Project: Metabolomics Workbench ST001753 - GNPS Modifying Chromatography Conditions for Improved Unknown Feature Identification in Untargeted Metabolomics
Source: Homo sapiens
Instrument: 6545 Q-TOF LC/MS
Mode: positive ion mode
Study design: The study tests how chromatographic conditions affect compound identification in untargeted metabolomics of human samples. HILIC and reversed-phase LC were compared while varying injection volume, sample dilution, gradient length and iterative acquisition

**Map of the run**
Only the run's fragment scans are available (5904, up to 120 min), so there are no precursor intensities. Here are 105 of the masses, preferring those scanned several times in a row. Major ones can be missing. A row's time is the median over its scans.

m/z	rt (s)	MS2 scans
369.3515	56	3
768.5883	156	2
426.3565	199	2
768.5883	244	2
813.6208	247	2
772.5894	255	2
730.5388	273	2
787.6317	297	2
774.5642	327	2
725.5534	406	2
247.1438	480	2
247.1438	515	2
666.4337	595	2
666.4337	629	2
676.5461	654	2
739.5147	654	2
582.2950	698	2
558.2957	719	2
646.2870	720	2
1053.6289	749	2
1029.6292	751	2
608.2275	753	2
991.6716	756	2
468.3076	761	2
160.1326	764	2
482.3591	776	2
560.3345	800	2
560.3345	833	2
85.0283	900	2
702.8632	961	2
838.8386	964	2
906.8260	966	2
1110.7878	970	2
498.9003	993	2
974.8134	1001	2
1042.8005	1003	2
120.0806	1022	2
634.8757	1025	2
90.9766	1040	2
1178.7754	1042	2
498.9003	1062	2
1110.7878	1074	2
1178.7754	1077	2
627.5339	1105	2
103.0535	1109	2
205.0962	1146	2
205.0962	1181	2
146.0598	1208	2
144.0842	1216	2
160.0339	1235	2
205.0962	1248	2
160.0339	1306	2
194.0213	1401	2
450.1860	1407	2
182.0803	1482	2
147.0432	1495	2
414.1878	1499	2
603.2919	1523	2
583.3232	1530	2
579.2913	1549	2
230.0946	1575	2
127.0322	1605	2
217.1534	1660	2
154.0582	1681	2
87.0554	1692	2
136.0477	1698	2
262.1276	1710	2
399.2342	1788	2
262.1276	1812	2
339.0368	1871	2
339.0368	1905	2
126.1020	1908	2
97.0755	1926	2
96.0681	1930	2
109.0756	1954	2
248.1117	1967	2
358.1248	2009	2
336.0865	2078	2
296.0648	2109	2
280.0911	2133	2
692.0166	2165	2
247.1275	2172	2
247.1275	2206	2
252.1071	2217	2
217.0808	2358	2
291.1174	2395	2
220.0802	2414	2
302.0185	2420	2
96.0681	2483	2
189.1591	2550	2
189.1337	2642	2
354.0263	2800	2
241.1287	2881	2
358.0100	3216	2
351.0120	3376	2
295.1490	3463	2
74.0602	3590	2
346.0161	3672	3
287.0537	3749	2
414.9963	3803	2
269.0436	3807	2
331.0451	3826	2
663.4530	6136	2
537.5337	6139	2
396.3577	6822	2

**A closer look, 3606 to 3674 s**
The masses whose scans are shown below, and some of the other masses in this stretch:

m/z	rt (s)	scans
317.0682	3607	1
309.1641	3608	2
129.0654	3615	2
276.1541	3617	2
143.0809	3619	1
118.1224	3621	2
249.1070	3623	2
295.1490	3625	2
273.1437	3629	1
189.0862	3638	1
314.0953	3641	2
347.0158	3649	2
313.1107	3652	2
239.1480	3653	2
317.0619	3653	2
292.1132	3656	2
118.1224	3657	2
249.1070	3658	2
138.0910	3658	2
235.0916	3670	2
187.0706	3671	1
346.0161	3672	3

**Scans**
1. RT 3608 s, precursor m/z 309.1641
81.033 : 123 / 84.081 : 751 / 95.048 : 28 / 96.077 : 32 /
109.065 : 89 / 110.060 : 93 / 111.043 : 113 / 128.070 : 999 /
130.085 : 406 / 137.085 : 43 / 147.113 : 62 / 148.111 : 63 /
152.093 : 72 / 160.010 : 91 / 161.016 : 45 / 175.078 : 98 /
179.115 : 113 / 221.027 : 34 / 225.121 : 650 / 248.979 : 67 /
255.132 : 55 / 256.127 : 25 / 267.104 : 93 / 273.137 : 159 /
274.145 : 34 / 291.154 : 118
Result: [M+H]+ of C12H24N2O7. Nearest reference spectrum fructosyl-lysine, NC(CCCCNCC(=O)C(O)C(O)C(O)CO)C(=O)O; the fit is partial, so an isomer is as likely.
Peak assignments:
  291.154: C12H23N2O6+
  148.111: C10H14N+
  147.113: C6H15N2O2+
  130.085: C6H12NO2+
  128.070: C6H10NO2+
  111.043: C6H7O2+
  110.060: C6H8NO+
  84.081: C5H10N+
  81.033: C5H5O+

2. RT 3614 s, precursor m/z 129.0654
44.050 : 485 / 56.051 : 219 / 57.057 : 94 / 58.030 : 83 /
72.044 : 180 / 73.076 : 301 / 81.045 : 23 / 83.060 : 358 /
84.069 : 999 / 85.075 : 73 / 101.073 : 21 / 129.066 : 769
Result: C5H9N2O2+; most likely C5H8N2O2 as [M+H]+. No structure assigned.
Peak assignments:
  129.066: C5H9N2O2+ (precursor)
  85.075: C4H9N2+
  83.060: C4H7N2+
  73.076: C3H9N2+
  72.044: C3H6NO+
  58.030: C2H4NO+
  44.050: C2H6N+
Chance of each structure for C5H8N2O2 [M+H]+:
  2-(4,5-dihydroimidazol-1-yl)acetic acid, O=C(O)CN1C=NCC1 (in silico) (13%)
  1,2,3,6-tetrahydropyrazine-5-carboxylic acid, O=C(O)C1=NCCNC1 (5%)
  3-methyl-4,5-dihydroimidazole-4-carboxylic acid, CN1C=NCC1C(=O)O (4%)
  1-methyl-4,5-dihydroimidazole-4-carboxylic acid, CN1C=NC(C(=O)O)C1 (4%)
  none of these (74%)

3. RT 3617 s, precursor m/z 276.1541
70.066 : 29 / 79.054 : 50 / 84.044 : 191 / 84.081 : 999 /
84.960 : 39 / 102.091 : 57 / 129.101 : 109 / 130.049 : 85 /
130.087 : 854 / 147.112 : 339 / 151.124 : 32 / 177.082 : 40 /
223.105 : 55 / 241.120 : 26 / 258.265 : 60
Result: C11H21N3O5, [M+H]+: NC(CCCCNC(=O)CCC(N)C(=O)O)C(=O)O or an isomer (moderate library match).
Peak assignments:
  147.112: C6H15N2O2+
  130.087: C6H12NO2+
  130.049: C5H8NO3+
  129.101: C6H13N2O+
  102.091: C5H12NO+
  84.081: C5H10N+
  84.044: C4H6NO+
  70.066: C4H8N+

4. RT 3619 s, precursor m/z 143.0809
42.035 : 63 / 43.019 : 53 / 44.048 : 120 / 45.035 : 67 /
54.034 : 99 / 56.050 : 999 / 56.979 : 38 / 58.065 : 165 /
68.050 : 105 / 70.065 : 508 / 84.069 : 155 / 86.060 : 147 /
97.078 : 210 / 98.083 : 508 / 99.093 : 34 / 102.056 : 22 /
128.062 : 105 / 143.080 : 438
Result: C6H11N2O2+; most likely C6H10N2O2 as [M+H]+. No structure assigned.
Peak assignments:
  86.060: C4H8NO+
  70.065: C4H8N+
  68.050: C4H6N+
  58.065: C3H8N+
  56.050: C3H6N+
  54.034: C3H4N+
  45.035: C2H5O+
  43.019: C2H3O+

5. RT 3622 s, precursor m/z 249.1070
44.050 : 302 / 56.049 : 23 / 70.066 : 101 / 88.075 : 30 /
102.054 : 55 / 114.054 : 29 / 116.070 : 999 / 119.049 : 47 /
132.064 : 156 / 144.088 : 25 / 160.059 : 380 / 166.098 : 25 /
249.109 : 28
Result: Tentatively 2-[2-[bis(carboxymethyl)amino]ethyl-methylamino]acetic acid, CN(CCN(CC(=O)O)CC(=O)O)CC(=O)O or a related isomer (C9H16N2O6, [M+H]+).
Peak assignments:
  249.109: C9H17N2O6+ (precursor)
  160.059: C6H10NO4+
  119.049: C8H7O+
  116.070: C5H10NO2+
  102.054: C4H8NO2+
  70.066: C4H8N+
  44.050: C2H6N+
Chance of each structure for C9H16N2O6 [M+H]+:
  2-[2-[bis(carboxymethyl)amino]ethyl-methylamino]acetic acid, CN(CCN(CC(=O)O)CC(=O)O)CC(=O)O (30%)
  CC(NCCN(CC(=O)O)CC(=O)O)C(=O)O (in silico) (6%)
  none of these (64%)

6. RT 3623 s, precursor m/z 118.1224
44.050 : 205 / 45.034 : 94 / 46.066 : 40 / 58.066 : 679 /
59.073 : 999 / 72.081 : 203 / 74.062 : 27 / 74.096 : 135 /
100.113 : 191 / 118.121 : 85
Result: Likely N,N-Diethylethanolamine, CCN(CC)CCO (C6H15NO, [M+H]+).
Peak assignments:
  118.121: C6H16NO+ (precursor)
  100.113: C6H14N+
  74.096: C4H12N+
  72.081: C4H10N+
  58.066: C3H8N+
  45.034: C2H5O+
  44.050: C2H6N+
Chance of each structure for C6H15NO [M+H]+:
  N,N-Diethylethanolamine, CCN(CC)CCO (80%)
  none of these (20%)

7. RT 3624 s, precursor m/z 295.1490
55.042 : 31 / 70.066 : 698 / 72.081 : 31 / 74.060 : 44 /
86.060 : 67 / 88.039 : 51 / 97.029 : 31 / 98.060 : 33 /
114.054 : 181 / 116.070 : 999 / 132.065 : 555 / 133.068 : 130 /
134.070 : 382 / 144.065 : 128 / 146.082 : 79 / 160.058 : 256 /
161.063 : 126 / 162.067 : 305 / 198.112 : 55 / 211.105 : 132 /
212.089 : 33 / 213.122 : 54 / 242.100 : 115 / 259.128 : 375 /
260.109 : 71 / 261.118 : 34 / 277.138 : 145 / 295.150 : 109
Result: C11H23N2O7+; most likely C11H22N2O7 as [M+H]+. No structure assigned.
Peak assignments:
  295.150: C11H23N2O7+ (precursor)
  277.138: C11H21N2O6+
  259.128: C11H19N2O5+
  242.100: C11H16NO5+
  213.122: C10H17N2O3+
  198.112: C10H16NO3+
  146.082: C6H12NO3+
  144.065: C6H10NO3+
  132.065: C5H10NO3+
  116.070: C5H10NO2+
  114.054: C5H8NO2+
  88.039: C3H6NO2+
  86.060: C4H8NO+
  74.060: C3H8NO+
  70.066: C4H8N+

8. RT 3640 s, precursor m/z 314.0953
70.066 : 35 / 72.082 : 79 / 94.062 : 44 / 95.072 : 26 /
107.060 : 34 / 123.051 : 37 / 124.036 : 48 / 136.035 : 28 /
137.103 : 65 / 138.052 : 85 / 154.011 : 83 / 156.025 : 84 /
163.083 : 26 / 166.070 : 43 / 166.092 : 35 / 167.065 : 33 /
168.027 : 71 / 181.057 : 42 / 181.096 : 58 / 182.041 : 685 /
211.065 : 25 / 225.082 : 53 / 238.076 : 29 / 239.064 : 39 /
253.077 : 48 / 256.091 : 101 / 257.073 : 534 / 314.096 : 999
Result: [M+Na]+ of C10H17N3O7; best candidate, uncertain: NC(=O)CN(CCN(CC(=O)O)CC(=O)O)CC(=O)O. Class: Carboxylic acids and derivatives.
Peak assignments:
  314.096: C10H17N3NaO7+ (precursor)
  257.073: C8H14N2NaO6+
  239.064: C8H12N2NaO5+
  181.057: C6H10N2NaO3+
  168.027: C5H7NNaO4+
  167.065: C4H11N2O5+
  166.070: C5H12NO5+
  154.011: C4H5NNaO4+
  138.052: C5H9NNaO2+
  107.060: C6H7N2+
  72.082: C4H10N+
  70.066: C4H8N+
Chance of each structure for C10H17N3O7 [M+Na]+:
  NC(=O)CN(CCN(CC(=O)O)CC(=O)O)CC(=O)O (53%)
  O=C(O)CNC(=O)CNCCN(CC(=O)O)CC(=O)O (in silico) (4%)
  none of these (43%)

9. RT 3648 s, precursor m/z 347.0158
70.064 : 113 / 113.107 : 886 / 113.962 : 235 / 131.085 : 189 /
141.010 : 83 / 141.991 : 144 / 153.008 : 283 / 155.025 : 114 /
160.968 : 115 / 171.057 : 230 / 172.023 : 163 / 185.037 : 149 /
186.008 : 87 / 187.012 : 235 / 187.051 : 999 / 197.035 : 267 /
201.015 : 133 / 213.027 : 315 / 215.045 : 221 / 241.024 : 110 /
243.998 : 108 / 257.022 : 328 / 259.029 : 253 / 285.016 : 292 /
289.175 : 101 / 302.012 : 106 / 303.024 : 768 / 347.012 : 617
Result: Small ions: 131.085 C10H11+, 113.107 C6H13N2+, 70.064 C4H8N+.

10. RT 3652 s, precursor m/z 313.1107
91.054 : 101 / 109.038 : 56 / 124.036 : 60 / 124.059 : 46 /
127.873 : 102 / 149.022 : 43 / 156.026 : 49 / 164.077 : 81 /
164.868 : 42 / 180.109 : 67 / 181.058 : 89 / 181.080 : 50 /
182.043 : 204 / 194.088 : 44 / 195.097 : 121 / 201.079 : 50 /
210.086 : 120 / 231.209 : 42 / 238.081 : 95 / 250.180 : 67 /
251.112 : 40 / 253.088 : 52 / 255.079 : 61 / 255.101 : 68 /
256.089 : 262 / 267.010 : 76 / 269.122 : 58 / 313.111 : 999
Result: Tentative composition C10H18N4NaO6+. This scan alone may not settle the call.
Peak assignments:
  313.111: C10H18N4NaO6+ (precursor)
  269.122: C9H18N4NaO4+
  256.089: C8H15N3NaO5+
  251.112: C9H16N4NaO3+
  238.081: C8H13N3NaO4+
  195.097: C6H15N2O5+
  182.043: C6H9NNaO4+
  181.058: C6H10N2NaO3+
  180.109: C7H15N3NaO+
  149.022: C6H6NaO3+
  109.038: C3H6N2NaO+
  91.054: C7H7+
Chance of each structure for C10H18N4O6 [M+Na]+:
  NC(=O)CN(CCN(CC(N)=O)CC(=O)O)CC(=O)O (9%)
  Ser-Asn-Ala, CC(NC(=O)C(CC(N)=O)NC(=O)C(N)CO)C(=O)O (4%)
  none of these (87%)

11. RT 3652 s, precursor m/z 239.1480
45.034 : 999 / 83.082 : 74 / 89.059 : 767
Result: [M+H]+ of C10H22O6; best candidate, uncertain: pentaethylene glycol, OCCOCCOCCOCCOCCO.
Peak assignments:
  89.059: C4H9O2+
  45.034: C2H5O+
Chance of each structure for C10H22O6 [M+H]+:
  pentaethylene glycol, OCCOCCOCCOCCOCCO (61%)
  none of these (39%)

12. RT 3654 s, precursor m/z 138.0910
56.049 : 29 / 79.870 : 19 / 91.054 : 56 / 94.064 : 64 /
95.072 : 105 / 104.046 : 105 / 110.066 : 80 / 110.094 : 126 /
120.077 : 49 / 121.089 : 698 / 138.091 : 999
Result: C8H12NO+; most likely C8H11NO as [M+H]+. No structure assigned.
Peak assignments:
  138.091: C8H12NO+ (precursor)
  94.064: C6H8N+
  91.054: C7H7+
  56.049: C3H6N+
Chance of each structure:
  2,4,6-Trimethylpyridine 1-oxide, Cc1cc(C)[n+]([O-])c(C)c1 as [M+H]+ (25%)
  1-hydroxy-2,4,5-trimethylpyridin-1-ium, Cc1cc(C)[n+](O)cc1C as [M]+ (13%)
  1-hydroxy-2,3,6-trimethylpyridin-1-ium, Cc1ccc(C)[n+](O)c1C as [M]+ (9%)
  1-hydroxy-2,3,4-trimethylpyridin-1-ium, Cc1cc[n+](O)c(C)c1C as [M]+ (7%)
  2,3,5-trimethyl-1-oxidopyridin-1-ium, Cc1cc(C)c(C)[n+]([O-])c1 as [M+H]+ (4%)
  none of these (42%)

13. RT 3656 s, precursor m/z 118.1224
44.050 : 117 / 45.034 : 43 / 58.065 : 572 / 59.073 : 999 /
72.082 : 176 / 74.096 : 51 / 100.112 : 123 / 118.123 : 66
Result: Likely N,N-Diethylethanolamine, CCN(CC)CCO (C6H15NO, [M+H]+).
Peak assignments:
  118.123: C6H16NO+ (precursor)
  100.112: C6H14N+
  74.096: C4H12N+
  72.082: C4H10N+
  58.065: C3H8N+
  45.034: C2H5O+
  44.050: C2H6N+
Chance of each structure for C6H15NO [M+H]+:
  N,N-Diethylethanolamine, CCN(CC)CCO (80%)
  none of these (20%)

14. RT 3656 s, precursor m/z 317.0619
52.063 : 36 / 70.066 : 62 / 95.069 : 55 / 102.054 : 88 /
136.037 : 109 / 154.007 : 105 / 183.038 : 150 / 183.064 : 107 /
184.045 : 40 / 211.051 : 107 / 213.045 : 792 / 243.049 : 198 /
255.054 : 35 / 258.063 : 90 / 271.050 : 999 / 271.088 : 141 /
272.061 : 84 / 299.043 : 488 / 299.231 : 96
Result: Small ions: 102.054 C4H8NO2+, 70.066 C4H8N+.

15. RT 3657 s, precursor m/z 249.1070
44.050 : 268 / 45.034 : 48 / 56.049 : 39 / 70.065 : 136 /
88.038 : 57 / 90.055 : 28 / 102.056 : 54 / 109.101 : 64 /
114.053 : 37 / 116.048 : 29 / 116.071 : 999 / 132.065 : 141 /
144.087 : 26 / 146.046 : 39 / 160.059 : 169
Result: Tentatively 2-[2-[bis(carboxymethyl)amino]ethyl-methylamino]acetic acid, CN(CCN(CC(=O)O)CC(=O)O)CC(=O)O or a related isomer (C9H16N2O6, [M+H]+).
Peak assignments:
  160.059: C6H10NO4+
  132.065: C5H10NO3+
  116.071: C5H10NO2+
  109.101: C8H13+
  102.056: C4H8NO2+
  88.038: C3H6NO2+
  70.065: C4H8N+
  45.034: C2H5O+
  44.050: C2H6N+
Chance of each structure for C9H16N2O6 [M+H]+:
  2-[2-[bis(carboxymethyl)amino]ethyl-methylamino]acetic acid, CN(CCN(CC(=O)O)CC(=O)O)CC(=O)O (30%)
  CC(NCCN(CC(=O)O)CC(=O)O)C(=O)O (in silico) (6%)
  none of these (64%)

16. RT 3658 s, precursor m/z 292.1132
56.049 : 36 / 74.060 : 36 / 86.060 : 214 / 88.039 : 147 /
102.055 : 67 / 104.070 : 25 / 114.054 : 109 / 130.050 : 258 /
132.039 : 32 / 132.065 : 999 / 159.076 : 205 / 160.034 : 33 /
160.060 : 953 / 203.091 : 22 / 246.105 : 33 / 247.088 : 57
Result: [M+H]+ of C10H17N3O7; best candidate, uncertain: NC(=O)CN(CCN(CC(=O)O)CC(=O)O)CC(=O)O.
Peak assignments:
  160.060: C6H10NO4+
  159.076: C6H11N2O3+
  132.065: C5H10NO3+
  130.050: C5H8NO3+
  114.054: C5H8NO2+
  102.055: C4H8NO2+
  88.039: C3H6NO2+
  86.060: C4H8NO+
Chance of each structure for C10H17N3O7 [M+H]+:
  NC(=O)CN(CCN(CC(=O)O)CC(=O)O)CC(=O)O (68%)
  none of these (32%)

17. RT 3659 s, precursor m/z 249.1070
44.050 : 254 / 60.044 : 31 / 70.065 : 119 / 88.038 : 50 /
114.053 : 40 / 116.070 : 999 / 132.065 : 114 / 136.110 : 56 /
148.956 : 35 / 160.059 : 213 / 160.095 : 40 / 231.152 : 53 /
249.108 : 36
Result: C9H17N2O6+; most likely C9H16N2O6 as [M+H]+. No structure assigned.
Peak assignments:
  249.108: C9H17N2O6+ (precursor)
  160.059: C6H10NO4+
  132.065: C5H10NO3+
  116.070: C5H10NO2+
  70.065: C4H8N+
  44.050: C2H6N+
Chance of each structure for C9H16N2O6 [M+H]+:
  2-[2-[bis(carboxymethyl)amino]ethyl-methylamino]acetic acid, CN(CCN(CC(=O)O)CC(=O)O)CC(=O)O (39%)
  CC(NCCN(CC(=O)O)CC(=O)O)C(=O)O (in silico) (3%)
  none of these (58%)

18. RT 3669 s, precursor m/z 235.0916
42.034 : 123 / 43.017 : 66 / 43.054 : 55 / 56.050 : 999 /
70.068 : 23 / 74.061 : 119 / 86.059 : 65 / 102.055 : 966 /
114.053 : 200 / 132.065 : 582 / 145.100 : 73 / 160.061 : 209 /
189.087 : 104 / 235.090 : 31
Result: [M+H]+ of C8H14N2O6; best candidate, uncertain: Ethylenediaminetriacetic acid, O=C(O)CNCCN(CC(=O)O)CC(=O)O.
Peak assignments:
  235.090: C8H15N2O6+ (precursor)
  189.087: C7H13N2O4+
  160.061: C6H10NO4+
  132.065: C5H10NO3+
  102.055: C4H8NO2+
  86.059: C4H8NO+
  74.061: C3H8NO+
  56.050: C3H6N+
  43.054: C3H7+
  43.017: C2H3O+
  42.034: C2H4N+
Chance of each structure for C8H14N2O6 [M+H]+:
  Ethylenediaminetriacetic acid, O=C(O)CNCCN(CC(=O)O)CC(=O)O (69%)
  none of these (31%)

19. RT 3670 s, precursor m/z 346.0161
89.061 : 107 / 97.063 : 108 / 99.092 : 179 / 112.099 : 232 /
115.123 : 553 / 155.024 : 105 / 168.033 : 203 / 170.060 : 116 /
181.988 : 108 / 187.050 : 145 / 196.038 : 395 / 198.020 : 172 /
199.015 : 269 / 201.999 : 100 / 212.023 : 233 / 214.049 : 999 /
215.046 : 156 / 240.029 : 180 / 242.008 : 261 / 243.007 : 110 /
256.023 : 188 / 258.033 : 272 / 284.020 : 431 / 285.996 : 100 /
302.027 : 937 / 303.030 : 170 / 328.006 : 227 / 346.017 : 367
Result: Losses from the precursor: H2O to 328.006, CO2 to 302.027, C2H4O2 to 285.996. Small ions: 115.123 C6H15N2+, 99.092 C5H11N2+.

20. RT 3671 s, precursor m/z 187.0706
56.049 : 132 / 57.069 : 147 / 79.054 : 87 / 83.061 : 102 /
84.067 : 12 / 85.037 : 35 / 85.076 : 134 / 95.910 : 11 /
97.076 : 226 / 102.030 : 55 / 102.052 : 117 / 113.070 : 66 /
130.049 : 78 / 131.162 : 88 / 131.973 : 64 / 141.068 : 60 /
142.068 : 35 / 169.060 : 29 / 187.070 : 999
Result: C7H11N2O4+; most likely C7H10N2O4 as [M+H]+. No structure assigned.
Peak assignments:
  187.070: C7H11N2O4+ (precursor)
  169.060: C7H9N2O3+
  130.049: C5H8NO3+
  113.070: C5H9N2O+
  97.076: C5H9N2+
  85.076: C4H9N2+
  83.061: C4H7N2+
  79.054: C6H7+
  57.069: C4H9+
  56.049: C3H6N+
Chance of each structure for C7H10N2O4 [M+H]+:
  CC1OC(=O)CNC(=O)CNC1=O (in silico) (7%)
  2-[1-(carboxymethyl)-4,5-dihydroimidazol-2-yl]acetic acid, O=C(O)CC1=NCCN1CC(=O)O (5%)
  none of these (88%)

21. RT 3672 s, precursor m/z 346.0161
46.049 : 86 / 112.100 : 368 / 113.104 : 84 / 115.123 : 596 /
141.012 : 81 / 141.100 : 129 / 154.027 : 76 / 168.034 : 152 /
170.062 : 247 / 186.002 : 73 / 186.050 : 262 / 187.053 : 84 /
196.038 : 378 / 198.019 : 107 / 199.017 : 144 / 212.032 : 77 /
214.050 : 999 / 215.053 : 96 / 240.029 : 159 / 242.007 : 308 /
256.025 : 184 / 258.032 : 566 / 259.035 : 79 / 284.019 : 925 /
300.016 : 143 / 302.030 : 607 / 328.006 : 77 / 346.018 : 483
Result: Reads as metal adduct ion.

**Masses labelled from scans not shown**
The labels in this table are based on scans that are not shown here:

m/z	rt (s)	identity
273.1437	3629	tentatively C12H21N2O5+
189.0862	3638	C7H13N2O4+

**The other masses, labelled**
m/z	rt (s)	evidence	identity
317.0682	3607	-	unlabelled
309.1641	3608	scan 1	tentatively fructosyl-lysine or an isomer, C12H24N2O7 [M+H]+
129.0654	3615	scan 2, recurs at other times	probably C5H8N2O2 [M+H]+ (perhaps background, or a peak's tail)
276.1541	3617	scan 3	tentatively NC(CCCCNC(=O)CCC(N)C(=O)O)C(=O)O or an isomer, C11H21N3O5 [M+H]+
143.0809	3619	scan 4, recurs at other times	probably C6H10N2O2 [M+H]+ (perhaps background, or a peak's tail)
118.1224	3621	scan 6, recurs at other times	likely N,N-Diethylethanolamine, C6H15NO [M+H]+, usually a lab contaminant (perhaps background, or a peak's tail)
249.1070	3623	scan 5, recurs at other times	tentatively 2-[2-[bis(carboxymethyl)amino]ethyl-methylamino]acetic acid or an isomer, C9H16N2O6 [M+H]+, usually a lab contaminant (perhaps background, or a peak's tail)
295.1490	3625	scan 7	probably C11H22N2O7 [M+H]+
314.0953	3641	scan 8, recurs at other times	tentatively NC(=O)CN(CCN(CC(=O)O)CC(=O)O)CC(=O)O, C10H17N3O7 [M+Na]+, usually a lab contaminant (perhaps background, or a peak's tail)
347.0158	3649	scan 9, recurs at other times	unlabelled (perhaps background, or a peak's tail)
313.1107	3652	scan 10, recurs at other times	tentatively C10H18N4NaO6+ (perhaps background, or a peak's tail)
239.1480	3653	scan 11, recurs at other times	tentatively pentaethylene glycol, C10H22O6 [M+H]+, usually a lab contaminant (perhaps background, or a peak's tail)
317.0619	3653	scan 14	unlabelled
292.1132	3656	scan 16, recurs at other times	tentatively NC(=O)CN(CCN(CC(=O)O)CC(=O)O)CC(=O)O, C10H17N3O7 [M+H]+, usually a lab contaminant (perhaps background, or a peak's tail)
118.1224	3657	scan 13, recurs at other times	likely N,N-Diethylethanolamine, C6H15NO [M+H]+, usually a lab contaminant (perhaps background, or a peak's tail)
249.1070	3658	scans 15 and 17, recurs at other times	tentatively 2-[2-[bis(carboxymethyl)amino]ethyl-methylamino]acetic acid or an isomer, C9H16N2O6 [M+H]+, usually a lab contaminant (perhaps background, or a peak's tail)
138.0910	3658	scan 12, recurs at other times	probably C8H11NO [M+H]+ (perhaps background, or a peak's tail)
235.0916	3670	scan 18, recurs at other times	tentatively Ethylenediaminetriacetic acid, C8H14N2O6 [M+H]+ (perhaps background, or a peak's tail)
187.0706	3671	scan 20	probably C7H10N2O4 [M+H]+
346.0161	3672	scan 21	probably a metal adduct ion